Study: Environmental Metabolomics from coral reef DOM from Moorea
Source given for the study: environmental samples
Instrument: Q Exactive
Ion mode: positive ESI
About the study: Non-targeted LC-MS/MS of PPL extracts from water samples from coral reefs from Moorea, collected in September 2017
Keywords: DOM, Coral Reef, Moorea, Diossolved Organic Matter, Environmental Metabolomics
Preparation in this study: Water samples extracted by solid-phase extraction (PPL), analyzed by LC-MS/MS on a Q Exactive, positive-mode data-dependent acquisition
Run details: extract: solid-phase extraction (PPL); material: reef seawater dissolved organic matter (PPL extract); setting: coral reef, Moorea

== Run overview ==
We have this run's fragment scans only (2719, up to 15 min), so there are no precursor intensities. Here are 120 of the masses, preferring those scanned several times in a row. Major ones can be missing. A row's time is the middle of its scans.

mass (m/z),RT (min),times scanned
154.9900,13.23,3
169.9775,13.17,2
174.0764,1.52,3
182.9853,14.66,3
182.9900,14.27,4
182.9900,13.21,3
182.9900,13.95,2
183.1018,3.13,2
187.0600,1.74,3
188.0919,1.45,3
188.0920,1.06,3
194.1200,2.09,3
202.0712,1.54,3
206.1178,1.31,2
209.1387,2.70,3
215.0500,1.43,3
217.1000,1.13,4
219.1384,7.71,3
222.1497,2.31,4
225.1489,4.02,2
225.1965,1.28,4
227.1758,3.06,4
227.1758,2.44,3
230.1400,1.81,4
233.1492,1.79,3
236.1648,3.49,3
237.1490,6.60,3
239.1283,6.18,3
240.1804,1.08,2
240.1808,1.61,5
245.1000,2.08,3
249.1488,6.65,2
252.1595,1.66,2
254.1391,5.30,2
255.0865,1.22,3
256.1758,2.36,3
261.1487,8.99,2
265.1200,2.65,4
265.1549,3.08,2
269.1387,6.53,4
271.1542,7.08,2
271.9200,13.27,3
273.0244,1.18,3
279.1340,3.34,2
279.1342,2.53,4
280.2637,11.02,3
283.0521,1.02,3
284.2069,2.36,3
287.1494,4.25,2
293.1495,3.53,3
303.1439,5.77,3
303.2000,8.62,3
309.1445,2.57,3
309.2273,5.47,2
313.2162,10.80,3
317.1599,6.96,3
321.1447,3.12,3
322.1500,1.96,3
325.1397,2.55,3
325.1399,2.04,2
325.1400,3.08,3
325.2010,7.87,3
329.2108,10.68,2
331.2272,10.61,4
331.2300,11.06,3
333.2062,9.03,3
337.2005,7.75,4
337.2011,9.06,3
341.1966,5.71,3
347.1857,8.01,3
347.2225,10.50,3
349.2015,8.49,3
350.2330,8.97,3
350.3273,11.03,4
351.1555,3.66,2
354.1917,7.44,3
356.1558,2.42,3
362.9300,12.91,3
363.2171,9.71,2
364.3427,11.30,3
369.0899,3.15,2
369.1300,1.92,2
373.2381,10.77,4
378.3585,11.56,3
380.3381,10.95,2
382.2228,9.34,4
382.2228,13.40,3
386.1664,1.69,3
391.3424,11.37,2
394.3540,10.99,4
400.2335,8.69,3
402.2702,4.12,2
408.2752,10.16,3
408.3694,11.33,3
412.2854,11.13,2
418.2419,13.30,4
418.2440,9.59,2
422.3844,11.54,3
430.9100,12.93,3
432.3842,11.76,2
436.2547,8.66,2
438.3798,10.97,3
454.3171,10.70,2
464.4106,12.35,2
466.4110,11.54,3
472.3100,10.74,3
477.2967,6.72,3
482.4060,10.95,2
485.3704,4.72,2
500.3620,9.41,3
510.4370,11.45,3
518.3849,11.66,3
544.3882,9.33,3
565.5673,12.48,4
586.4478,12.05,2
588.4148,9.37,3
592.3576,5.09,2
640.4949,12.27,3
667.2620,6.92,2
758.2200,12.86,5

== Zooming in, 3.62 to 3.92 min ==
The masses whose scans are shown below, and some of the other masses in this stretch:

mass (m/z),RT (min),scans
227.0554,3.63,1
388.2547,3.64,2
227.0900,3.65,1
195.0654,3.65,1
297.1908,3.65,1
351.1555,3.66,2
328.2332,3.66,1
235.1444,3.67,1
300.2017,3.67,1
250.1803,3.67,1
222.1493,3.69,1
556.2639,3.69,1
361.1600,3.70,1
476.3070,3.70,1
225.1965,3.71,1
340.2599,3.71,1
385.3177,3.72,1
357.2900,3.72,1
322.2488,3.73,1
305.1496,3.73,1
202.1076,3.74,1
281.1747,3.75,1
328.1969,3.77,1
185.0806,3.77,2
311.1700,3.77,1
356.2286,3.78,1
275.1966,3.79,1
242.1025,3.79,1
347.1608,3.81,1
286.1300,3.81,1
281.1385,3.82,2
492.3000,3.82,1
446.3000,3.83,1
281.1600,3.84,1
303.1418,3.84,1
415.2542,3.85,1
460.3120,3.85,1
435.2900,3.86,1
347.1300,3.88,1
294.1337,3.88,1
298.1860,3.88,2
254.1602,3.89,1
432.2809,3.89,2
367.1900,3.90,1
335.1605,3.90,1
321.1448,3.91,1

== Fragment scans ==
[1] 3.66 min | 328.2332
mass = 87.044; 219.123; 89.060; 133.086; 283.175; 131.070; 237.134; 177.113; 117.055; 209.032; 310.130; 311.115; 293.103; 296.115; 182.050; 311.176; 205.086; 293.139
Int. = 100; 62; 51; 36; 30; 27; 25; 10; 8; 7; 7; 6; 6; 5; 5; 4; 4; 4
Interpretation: C14H34NO7+; most likely C14H30O7 as [M+NH4]+. No structure assigned. Confidence 0.79.
Chance of each structure for C14H30O7 [M+NH4]+: 2-[2-[2-[2-(2,2-diethoxyethoxy)ethoxy]ethoxy]ethoxy]ethanol, CCOC(COCCOCCOCCOCCO)OCC: 0.12 | other: 0.88
Annotated peaks: 283.175 C12H27O7+ loss of C2H7N | 177.113 C8H17O4+ | 133.086 C6H13O3+ | 131.070 C6H11O3+ | 117.055 C5H9O3+ | 89.060 C4H9O2+ | 87.044 C4H7O2+

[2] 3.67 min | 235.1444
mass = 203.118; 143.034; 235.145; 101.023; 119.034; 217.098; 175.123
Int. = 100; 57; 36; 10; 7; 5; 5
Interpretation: Ion formula probably C13H19N2O2+. Confidence 0.55.
Annotated peaks: 235.145 precursor | 203.118 C12H15N2O+ loss of CH4O | 175.123 C11H15N2+ loss of C2H4O2

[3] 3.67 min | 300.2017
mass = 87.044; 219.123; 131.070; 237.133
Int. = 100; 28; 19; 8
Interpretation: Tentatively Hexaethylene glycol, OCCOCCOCCOCCOCCOCCO (C12H26O7, [M+NH4]+). Confidence 0.61.
Chance of each structure for C12H26O7 [M+NH4]+: Hexaethylene glycol, OCCOCCOCCOCCOCCOCCO: 0.61 | other: 0.39
Annotated peaks: 237.133 C10H21O6+ | 219.123 C10H19O5+ | 131.070 C6H11O3+ | 87.044 C4H7O2+

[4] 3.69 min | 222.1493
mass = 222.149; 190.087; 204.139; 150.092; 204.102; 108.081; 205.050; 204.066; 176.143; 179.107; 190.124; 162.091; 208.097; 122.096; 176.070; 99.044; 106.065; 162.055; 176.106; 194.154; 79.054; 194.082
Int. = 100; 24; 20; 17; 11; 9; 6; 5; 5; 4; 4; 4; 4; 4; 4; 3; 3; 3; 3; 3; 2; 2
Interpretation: The ion is C13H20NO2+. Confidence 0.99.
Annotated peaks: 222.149 precursor | 204.139 C13H18NO+ loss of H2O | 194.154 C12H20NO+ loss of CO | 190.124 C12H16NO+ loss of CH4O | 179.107 C11H15O2+ loss of C2H5N | 176.143 C12H18N+ loss of CH2O2 | 176.106 C11H14NO+ loss of C2H6O | 162.091 C10H12NO+ loss of C3H8O | 150.092 C9H12NO+ loss of C4H8O | 122.096 C8H12N+ | 108.081 C7H10N+ | 106.065 C7H8N+ | 99.044 C5H7O2+ | 79.054 C6H7+

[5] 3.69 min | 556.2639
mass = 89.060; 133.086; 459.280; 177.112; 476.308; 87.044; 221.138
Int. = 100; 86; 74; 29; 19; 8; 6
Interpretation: Tentatively O=S(=O)(O)OCCOCCOCCOCCOCCOCCOCCOCCOCCOCCO (C20H42O14S, [M+NH4]+). Confidence 0.65.
Chance of each structure for C20H42O14S [M+NH4]+: O=S(=O)(O)OCCOCCOCCOCCOCCOCCOCCOCCOCCOCCO: 0.65 | other: 0.35
Annotated peaks: 459.280 C20H43O11+ loss of H3NO3S | 221.138 C10H21O5+ | 177.112 C8H17O4+ | 133.086 C6H13O3+ | 89.060 C4H9O2+ | 87.044 C4H7O2+

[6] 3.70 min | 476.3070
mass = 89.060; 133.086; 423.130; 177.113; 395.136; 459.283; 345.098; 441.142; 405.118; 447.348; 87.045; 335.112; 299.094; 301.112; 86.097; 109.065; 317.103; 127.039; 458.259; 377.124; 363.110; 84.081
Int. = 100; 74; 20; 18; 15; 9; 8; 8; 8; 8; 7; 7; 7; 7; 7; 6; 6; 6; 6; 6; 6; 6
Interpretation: Likely decaethylene glycol, OCCOCCOCCOCCOCCOCCOCCOCCOCCOCCO (C20H42O11, [M+NH4]+). Confidence 0.84. Class: Organooxygen compounds.
Chance of each structure for C20H42O11 [M+NH4]+: decaethylene glycol, OCCOCCOCCOCCOCCOCCOCCOCCOCCOCCO: 0.84 | other: 0.16
Annotated peaks: 177.113 C8H17O4+ | 133.086 C6H13O3+ | 127.039 C6H7O3+ | 109.065 C7H9O+ | 89.060 C4H9O2+ | 87.045 C4H7O2+

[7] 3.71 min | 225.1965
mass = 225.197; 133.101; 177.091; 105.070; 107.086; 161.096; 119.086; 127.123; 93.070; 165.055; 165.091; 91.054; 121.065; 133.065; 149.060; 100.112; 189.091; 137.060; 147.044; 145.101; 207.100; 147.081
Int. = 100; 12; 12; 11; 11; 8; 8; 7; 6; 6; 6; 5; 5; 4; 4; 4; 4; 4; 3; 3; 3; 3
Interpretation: Ion formula probably C13H25N2O+. The call may need more than this one scan. Confidence 0.77.
Chance of each structure for C13H24N2O [M+H]+: Dicyclohexylurea, O=C(NC1CCCCC1)NC1CCCCC1: 0.34 | other: 0.66
Annotated peaks: 225.197 precursor | 133.101 C10H13+ | 127.123 C7H15N2+ loss of C6H10O | 121.065 C8H9O+ | 119.086 C9H11+ | 107.086 C8H11+ | 105.070 C8H9+ | 100.112 C6H14N+ | 93.070 C7H9+ | 91.054 C7H7+

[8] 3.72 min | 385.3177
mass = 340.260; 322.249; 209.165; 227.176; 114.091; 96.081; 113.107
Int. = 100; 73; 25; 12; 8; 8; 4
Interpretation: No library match. Tentative formulas, best first: C20H41N4O3+, score 0.78. Top candidate: [M+H]+ of C20H40N4O3. Assuming C20H41N4O3+: fragment formulas: 340.260 C18H34N3O3+, 322.249 C18H32N3O2+, 227.176 C12H23N2O2+, 209.165 C12H21N2O+, 114.091 C6H12NO+, 113.107 C6H13N2+, 96.081 C6H10N+. Precursor loses C2H7N to 340.260.

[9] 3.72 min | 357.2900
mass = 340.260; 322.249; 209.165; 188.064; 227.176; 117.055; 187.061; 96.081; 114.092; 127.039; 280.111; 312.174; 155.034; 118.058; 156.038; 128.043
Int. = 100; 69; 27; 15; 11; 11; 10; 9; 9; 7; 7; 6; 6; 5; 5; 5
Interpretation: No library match. No confident formula. Small ions: 155.034 C7H7O4+, 127.039 C6H7O3+, 117.055 C5H9O3+, 114.092 C6H12NO+, 96.081 C6H10N+.

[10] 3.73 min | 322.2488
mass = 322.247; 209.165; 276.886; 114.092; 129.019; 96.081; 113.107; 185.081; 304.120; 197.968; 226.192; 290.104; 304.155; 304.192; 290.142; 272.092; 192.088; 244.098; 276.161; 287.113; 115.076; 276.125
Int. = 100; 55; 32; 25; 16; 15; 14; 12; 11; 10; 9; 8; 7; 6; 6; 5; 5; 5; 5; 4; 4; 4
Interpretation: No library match. No confident formula. Small ions: 115.076 C6H11O2+, 114.092 C6H12NO+, 113.107 C6H13N2+, 96.081 C6H10N+.

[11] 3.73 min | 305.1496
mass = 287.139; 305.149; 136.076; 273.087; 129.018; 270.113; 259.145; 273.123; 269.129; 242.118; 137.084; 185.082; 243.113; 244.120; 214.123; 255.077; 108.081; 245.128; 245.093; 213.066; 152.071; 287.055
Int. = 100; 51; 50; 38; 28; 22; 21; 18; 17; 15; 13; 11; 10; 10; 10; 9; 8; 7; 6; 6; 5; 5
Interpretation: C16H21N2O4+; most likely C16H20N2O4 as [M+H]+. No structure assigned. Confidence 0.82.
Annotated peaks: 305.149 precursor | 287.139 C16H19N2O3+ loss of H2O | 273.123 C15H17N2O3+ loss of CH4O | 270.113 C16H16NO3+ loss of H2O + NH3 | 269.129 C16H17N2O2+ loss of 2 H2O | 259.145 C15H19N2O2+ loss of CH2O2 | 245.128 C14H17N2O2+ loss of C2H4O2 | 245.093 C13H13N2O3+ loss of C3H8O | 244.120 C14H16N2O2+• | 243.113 C14H15N2O2+ loss of C2H6O2 | 242.118 C15H16NO2+ loss of CH5NO2 | 214.123 C14H16NO+ loss of C2H5NO3 | 185.082 C9H13O4+ | 152.071 C8H10NO2+ | 137.084 C8H11NO+• | 136.076 C8H10NO+ | 129.018 C5H5O4+ | 108.081 C7H10N+

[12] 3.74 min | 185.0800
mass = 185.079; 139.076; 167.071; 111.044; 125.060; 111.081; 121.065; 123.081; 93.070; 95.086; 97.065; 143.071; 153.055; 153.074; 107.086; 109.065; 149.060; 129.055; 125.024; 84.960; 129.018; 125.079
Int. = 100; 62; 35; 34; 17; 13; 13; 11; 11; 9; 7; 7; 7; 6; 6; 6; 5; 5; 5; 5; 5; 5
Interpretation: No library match. No confident formula. Precursor loses CH2O2 to 139.076, C2H4O2 to 125.060, CH2O2 + H2O to 121.065, C2H2O3 to 111.081. Small ions: 167.071 C9H11O3+, 153.055 C8H9O3+, 143.071 C7H11O3+, 129.055 C6H9O3+, 129.018 C5H5O4+, 125.060 C7H9O2+, 125.024 C6H5O3+, 123.081 C8H11O+, 121.065 C8H9O+, 111.081 C7H11O+, 111.044 C6H7O2+, 109.065 C7H9O+, 107.086 C8H11+, 97.065 C6H9O+, 95.086 C7H11+, 93.070 C7H9+.

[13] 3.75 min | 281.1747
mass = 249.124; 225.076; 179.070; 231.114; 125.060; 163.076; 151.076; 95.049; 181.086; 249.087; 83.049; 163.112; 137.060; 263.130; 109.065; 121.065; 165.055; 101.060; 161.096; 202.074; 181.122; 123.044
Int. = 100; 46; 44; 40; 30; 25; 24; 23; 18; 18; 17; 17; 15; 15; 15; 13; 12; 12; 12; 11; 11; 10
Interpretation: C16H25O4+; most likely C16H24O4 as [M+H]+. No structure assigned. Confidence 0.86.
Annotated peaks: 181.122 C11H17O2+ | 181.086 C10H13O3+ | 179.070 C10H11O3+ | 165.055 C9H9O3+ | 163.112 C11H15O+ | 163.076 C10H11O2+ | 161.096 C11H13O+ | 151.076 C9H11O2+ | 137.060 C8H9O2+ | 125.060 C7H9O2+ | 123.044 C7H7O2+ | 121.065 C8H9O+ | 109.065 C7H9O+ | 101.060 C5H9O2+ | 95.049 C6H7O+ | 83.049 C5H7O+

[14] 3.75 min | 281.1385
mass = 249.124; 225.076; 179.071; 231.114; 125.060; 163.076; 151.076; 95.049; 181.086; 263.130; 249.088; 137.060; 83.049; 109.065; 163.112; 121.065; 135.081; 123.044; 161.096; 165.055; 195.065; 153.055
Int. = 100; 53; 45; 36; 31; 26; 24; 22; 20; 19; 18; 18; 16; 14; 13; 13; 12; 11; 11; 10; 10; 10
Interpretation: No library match. No confident formula. Precursor loses C4H8 to 225.076, C6H10O4 to 135.081. Small ions: 163.112 C11H15O+, 153.055 C8H9O3+, 135.081 C9H11O+, 125.060 C7H9O2+, 123.044 C7H7O2+, 121.065 C8H9O+, 109.065 C7H9O+, 95.049 C6H7O+, 83.049 C5H7O+.

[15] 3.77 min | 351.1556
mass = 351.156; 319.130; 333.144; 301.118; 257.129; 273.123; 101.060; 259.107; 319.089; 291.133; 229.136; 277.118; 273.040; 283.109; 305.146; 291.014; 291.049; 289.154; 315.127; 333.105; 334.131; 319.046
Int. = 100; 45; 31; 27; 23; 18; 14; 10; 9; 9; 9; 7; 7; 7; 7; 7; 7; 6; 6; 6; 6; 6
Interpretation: C17H23N2O6+; most likely C17H22N2O6 as [M+H]+. No structure assigned. Confidence 0.78.
Annotated peaks: 351.156 precursor | 333.144 C17H21N2O5+ loss of H2O | 319.130 C16H19N2O5+ loss of CH4O | 301.118 C16H17N2O4+ | 289.154 C16H21N2O3+ loss of CH2O3 | 283.109 C16H15N2O3+ | 277.118 C14H17N2O4+ loss of C3H6O2 | 273.123 C15H17N2O3+ loss of C2H6O3 | 259.107 C14H15N2O3+ loss of C3H8O3 | 257.129 C15H17N2O2+ loss of C2H6O4 | 101.060 C5H9O2+

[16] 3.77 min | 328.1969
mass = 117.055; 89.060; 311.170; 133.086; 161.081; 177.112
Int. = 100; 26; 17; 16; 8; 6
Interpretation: Likely COC(=O)COCCOCCOCCOCCOCCO (C13H26O8, [M+NH4]+). Confidence 0.73.
Chance of each structure for C13H26O8 [M+NH4]+: COC(=O)COCCOCCOCCOCCOCCO: 0.73 | other: 0.27
Annotated peaks: 311.170 C13H27O8+ loss of NH3 | 177.112 C8H17O4+ | 161.081 C7H13O4+ | 133.086 C6H13O3+ | 117.055 C5H9O3+ | 89.060 C4H9O2+

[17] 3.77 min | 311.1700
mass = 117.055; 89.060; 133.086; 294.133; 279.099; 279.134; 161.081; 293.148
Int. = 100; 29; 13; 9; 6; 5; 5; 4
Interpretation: Appears at about the same time as scan 16, and together they fit one molecule, C13H26O8, as [M+NH4]+ there and [M+H]+ here. Tentatively COC(=O)COCCOCCOCCOCCOCCO or a related isomer (C13H26O8, [M+H]+). Confidence 0.51.
Chance of each structure for C13H26O8 [M+H]+: COC(=O)COCCOCCOCCOCCOCCO: 0.21 | other: 0.79
Annotated peaks: 161.081 C7H13O4+ | 133.086 C6H13O3+ | 117.055 C5H9O3+ | 89.060 C4H9O2+

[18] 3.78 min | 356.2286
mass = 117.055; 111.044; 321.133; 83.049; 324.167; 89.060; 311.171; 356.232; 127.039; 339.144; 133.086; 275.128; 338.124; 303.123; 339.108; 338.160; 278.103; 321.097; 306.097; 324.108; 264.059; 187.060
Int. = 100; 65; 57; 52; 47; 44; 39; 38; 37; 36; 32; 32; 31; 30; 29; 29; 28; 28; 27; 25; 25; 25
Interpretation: C15H34NO8+; most likely C15H30O8 as [M+NH4]+. No structure assigned.

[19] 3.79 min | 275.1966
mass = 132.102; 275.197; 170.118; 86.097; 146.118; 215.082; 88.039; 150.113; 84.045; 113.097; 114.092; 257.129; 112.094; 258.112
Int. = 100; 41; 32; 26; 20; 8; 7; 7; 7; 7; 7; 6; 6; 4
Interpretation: Tentatively 2-[bis(2-hydroxyethyl)amino]ethyl N-cyclohexylcarbamate, O=C(NC1CCCCC1)OCCN(CCO)CCO (C13H26N2O4, [M+H]+). Confidence 0.62.
Chance of each structure for C13H26N2O4 [M+H]+: 2-[bis(2-hydroxyethyl)amino]ethyl N-cyclohexylcarbamate, O=C(NC1CCCCC1)OCCN(CCO)CCO: 0.62 | other: 0.38
Annotated peaks: 275.197 precursor | 170.118 C9H16NO2+ | 150.113 C6H16NO3+ | 146.118 C7H16NO2+ | 132.102 C6H14NO2+ | 114.092 C6H12NO+ | 113.097 C7H13O+ | 88.039 C3H6NO2+ | 86.097 C5H12N+ | 84.045 C4H6NO+

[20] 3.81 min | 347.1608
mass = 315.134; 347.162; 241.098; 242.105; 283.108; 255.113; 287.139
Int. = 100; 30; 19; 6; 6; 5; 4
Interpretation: Tentatively COc1cc(-c2nc3c(n2O)C(=O)CC(C)(C)C3)cc(OC)c1OC or a related isomer (C18H22N2O5, [M+H]+). Confidence 0.52.
Annotated peaks: 347.162 precursor | 315.134 C17H19N2O4+ loss of CH4O | 287.139 C16H19N2O3+ loss of C2H4O2 | 283.108 C16H15N2O3+ | 255.113 C15H15N2O2+ loss of C3H8O3 | 241.098 C14H13N2O2+

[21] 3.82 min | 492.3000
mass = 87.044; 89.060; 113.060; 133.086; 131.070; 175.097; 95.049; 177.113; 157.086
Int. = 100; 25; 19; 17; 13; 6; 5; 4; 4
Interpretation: Tentatively OCCOCCOCCOCCOCCOOCCOCCOCCOCCOCCO or a related isomer (C20H42O12, [M+NH4]+). Confidence 0.52. Class: Organooxygen compounds.
Chance of each structure for C20H42O12 [M+NH4]+: OCCOCCOCCOCCOCCOOCCOCCOCCOCCOCCO: 0.20 | other: 0.80
Annotated peaks: 177.113 C8H17O4+ | 175.097 C8H15O4+ | 157.086 C8H13O3+ | 133.086 C6H13O3+ | 131.070 C6H11O3+ | 113.060 C6H9O2+ | 95.049 C6H7O+ | 89.060 C4H9O2+ | 87.044 C4H7O2+

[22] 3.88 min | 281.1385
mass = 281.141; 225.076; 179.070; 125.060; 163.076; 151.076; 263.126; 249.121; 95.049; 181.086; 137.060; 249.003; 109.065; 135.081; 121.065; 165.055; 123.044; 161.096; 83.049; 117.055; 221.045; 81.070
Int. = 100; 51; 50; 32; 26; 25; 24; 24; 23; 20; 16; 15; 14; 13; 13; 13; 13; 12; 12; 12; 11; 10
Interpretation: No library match. Tentative formulas, best first: C15H21O5+, score 0.85. Top candidate: [M+H]+ of C15H20O5. Assuming C15H21O5+: assigned ions: 225.076 C11H13O5+, 181.086 C10H13O3+, 179.070 C10H11O3+, 165.055 C9H9O3+, 163.076 C10H11O2+, 161.096 C11H13O+, 151.076 C9H11O2+, 137.060 C8H9O2+, 135.081 C9H11O+, 125.060 C7H9O2+, 123.044 C7H7O2+, 121.065 C8H9O+, 117.055 C5H9O3+, 109.065 C7H9O+, 95.049 C6H7O+, 83.049 C5H7O+, 81.070 C6H9+. Precursor loses C4H8 to 225.076, C6H10O4 to 135.081.

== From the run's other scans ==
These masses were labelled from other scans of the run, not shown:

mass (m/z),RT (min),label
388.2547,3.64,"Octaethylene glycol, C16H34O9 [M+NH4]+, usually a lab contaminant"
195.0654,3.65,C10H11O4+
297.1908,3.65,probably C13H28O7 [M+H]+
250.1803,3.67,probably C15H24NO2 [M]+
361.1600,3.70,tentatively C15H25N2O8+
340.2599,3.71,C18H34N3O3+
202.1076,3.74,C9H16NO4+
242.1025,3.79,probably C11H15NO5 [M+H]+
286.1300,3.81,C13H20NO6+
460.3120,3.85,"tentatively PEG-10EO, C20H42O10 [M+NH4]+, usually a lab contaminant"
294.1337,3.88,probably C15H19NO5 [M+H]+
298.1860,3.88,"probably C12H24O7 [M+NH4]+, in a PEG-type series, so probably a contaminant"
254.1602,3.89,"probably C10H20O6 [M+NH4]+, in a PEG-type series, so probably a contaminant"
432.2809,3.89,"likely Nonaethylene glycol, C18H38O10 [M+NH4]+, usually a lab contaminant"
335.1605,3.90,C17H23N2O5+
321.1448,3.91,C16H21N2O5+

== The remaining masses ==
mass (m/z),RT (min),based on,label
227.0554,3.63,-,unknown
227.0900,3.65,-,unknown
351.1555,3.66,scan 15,probably C17H22N2O6 [M+H]+
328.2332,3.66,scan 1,"probably C14H30O7 [M+NH4]+, in a PEG-type series, so probably a contaminant"
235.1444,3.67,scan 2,tentatively C13H19N2O2+
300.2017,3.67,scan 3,"tentatively Hexaethylene glycol, C12H26O7 [M+NH4]+, usually a lab contaminant"
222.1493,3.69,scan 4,C13H20NO2+
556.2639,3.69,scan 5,"tentatively O=S(=O)(O)OCCOCCOCCOCCOCCOCCOCCOCCOCCOCCO, C20H42O14S [M+NH4]+, usually a lab contaminant"
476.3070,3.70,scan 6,"likely decaethylene glycol, C20H42O11 [M+NH4]+, usually a lab contaminant"
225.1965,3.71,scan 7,tentatively C13H25N2O+
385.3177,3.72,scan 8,unknown
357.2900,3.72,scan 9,unknown
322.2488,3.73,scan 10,unknown
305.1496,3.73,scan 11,probably C16H20N2O4 [M+H]+
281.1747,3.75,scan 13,probably C16H24O4 [M+H]+
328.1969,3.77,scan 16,"likely COC(=O)COCCOCCOCCOCCOCCO, C13H26O8 [M+NH4]+, usually a lab contaminant"
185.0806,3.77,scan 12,unknown
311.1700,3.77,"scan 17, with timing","probably [M+H]+ of the molecule that gives 328.1969 (likely COC(=O)COCCOCCOCCOCCOCCO), usually a lab contaminant"
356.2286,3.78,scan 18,probably C15H30O8 [M+NH4]+
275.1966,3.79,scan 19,"tentatively 2-[bis(2-hydroxyethyl)amino]ethyl N-cyclohexylcarbamate, C13H26N2O4 [M+H]+, usually a lab contaminant"
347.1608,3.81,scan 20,"tentatively COc1cc(-c2nc3c(n2O)C(=O)CC(C)(C)C3)cc(OC)c1OC or an isomer, C18H22N2O5 [M+H]+"
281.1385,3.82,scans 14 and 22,unknown
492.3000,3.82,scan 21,"tentatively OCCOCCOCCOCCOCCOOCCOCCOCCOCCOCCO or an isomer, C20H42O12 [M+NH4]+, usually a lab contaminant"
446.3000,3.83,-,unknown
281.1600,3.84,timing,"probably [M+H]+ of the molecule that gives 298.1860 (C12H24O7), in a PEG-type series, so probably a contaminant"
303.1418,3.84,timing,"probably [M+Na]+ of the molecule that gives 298.1860 (C12H24O7), in a PEG-type series, so probably a contaminant"
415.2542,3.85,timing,"probably [M+H]+ of the molecule that gives 432.2809 (likely Nonaethylene glycol), usually a lab contaminant"
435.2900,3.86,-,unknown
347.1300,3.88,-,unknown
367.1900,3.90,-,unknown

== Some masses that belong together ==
- At 3.77 min, 2 masses probably come from one molecule, likely COC(=O)COCCOCCOCCOCCOCCO (C13H26O8), usually a lab contaminant: 328.1969 [M+NH4]+ and 311.1700 [M+H]+.
- At 3.88 min, 3 masses probably come from one molecule, C12H24O7, in a PEG-type series, so probably a contaminant: 298.1860 [M+NH4]+, 281.1600 [M+H]+ and 303.1418 [M+Na]+.
- At 3.89 min, 2 masses probably come from one molecule, likely Nonaethylene glycol (C18H38O10), usually a lab contaminant: 432.2809 [M+NH4]+ and 415.2542 [M+H]+.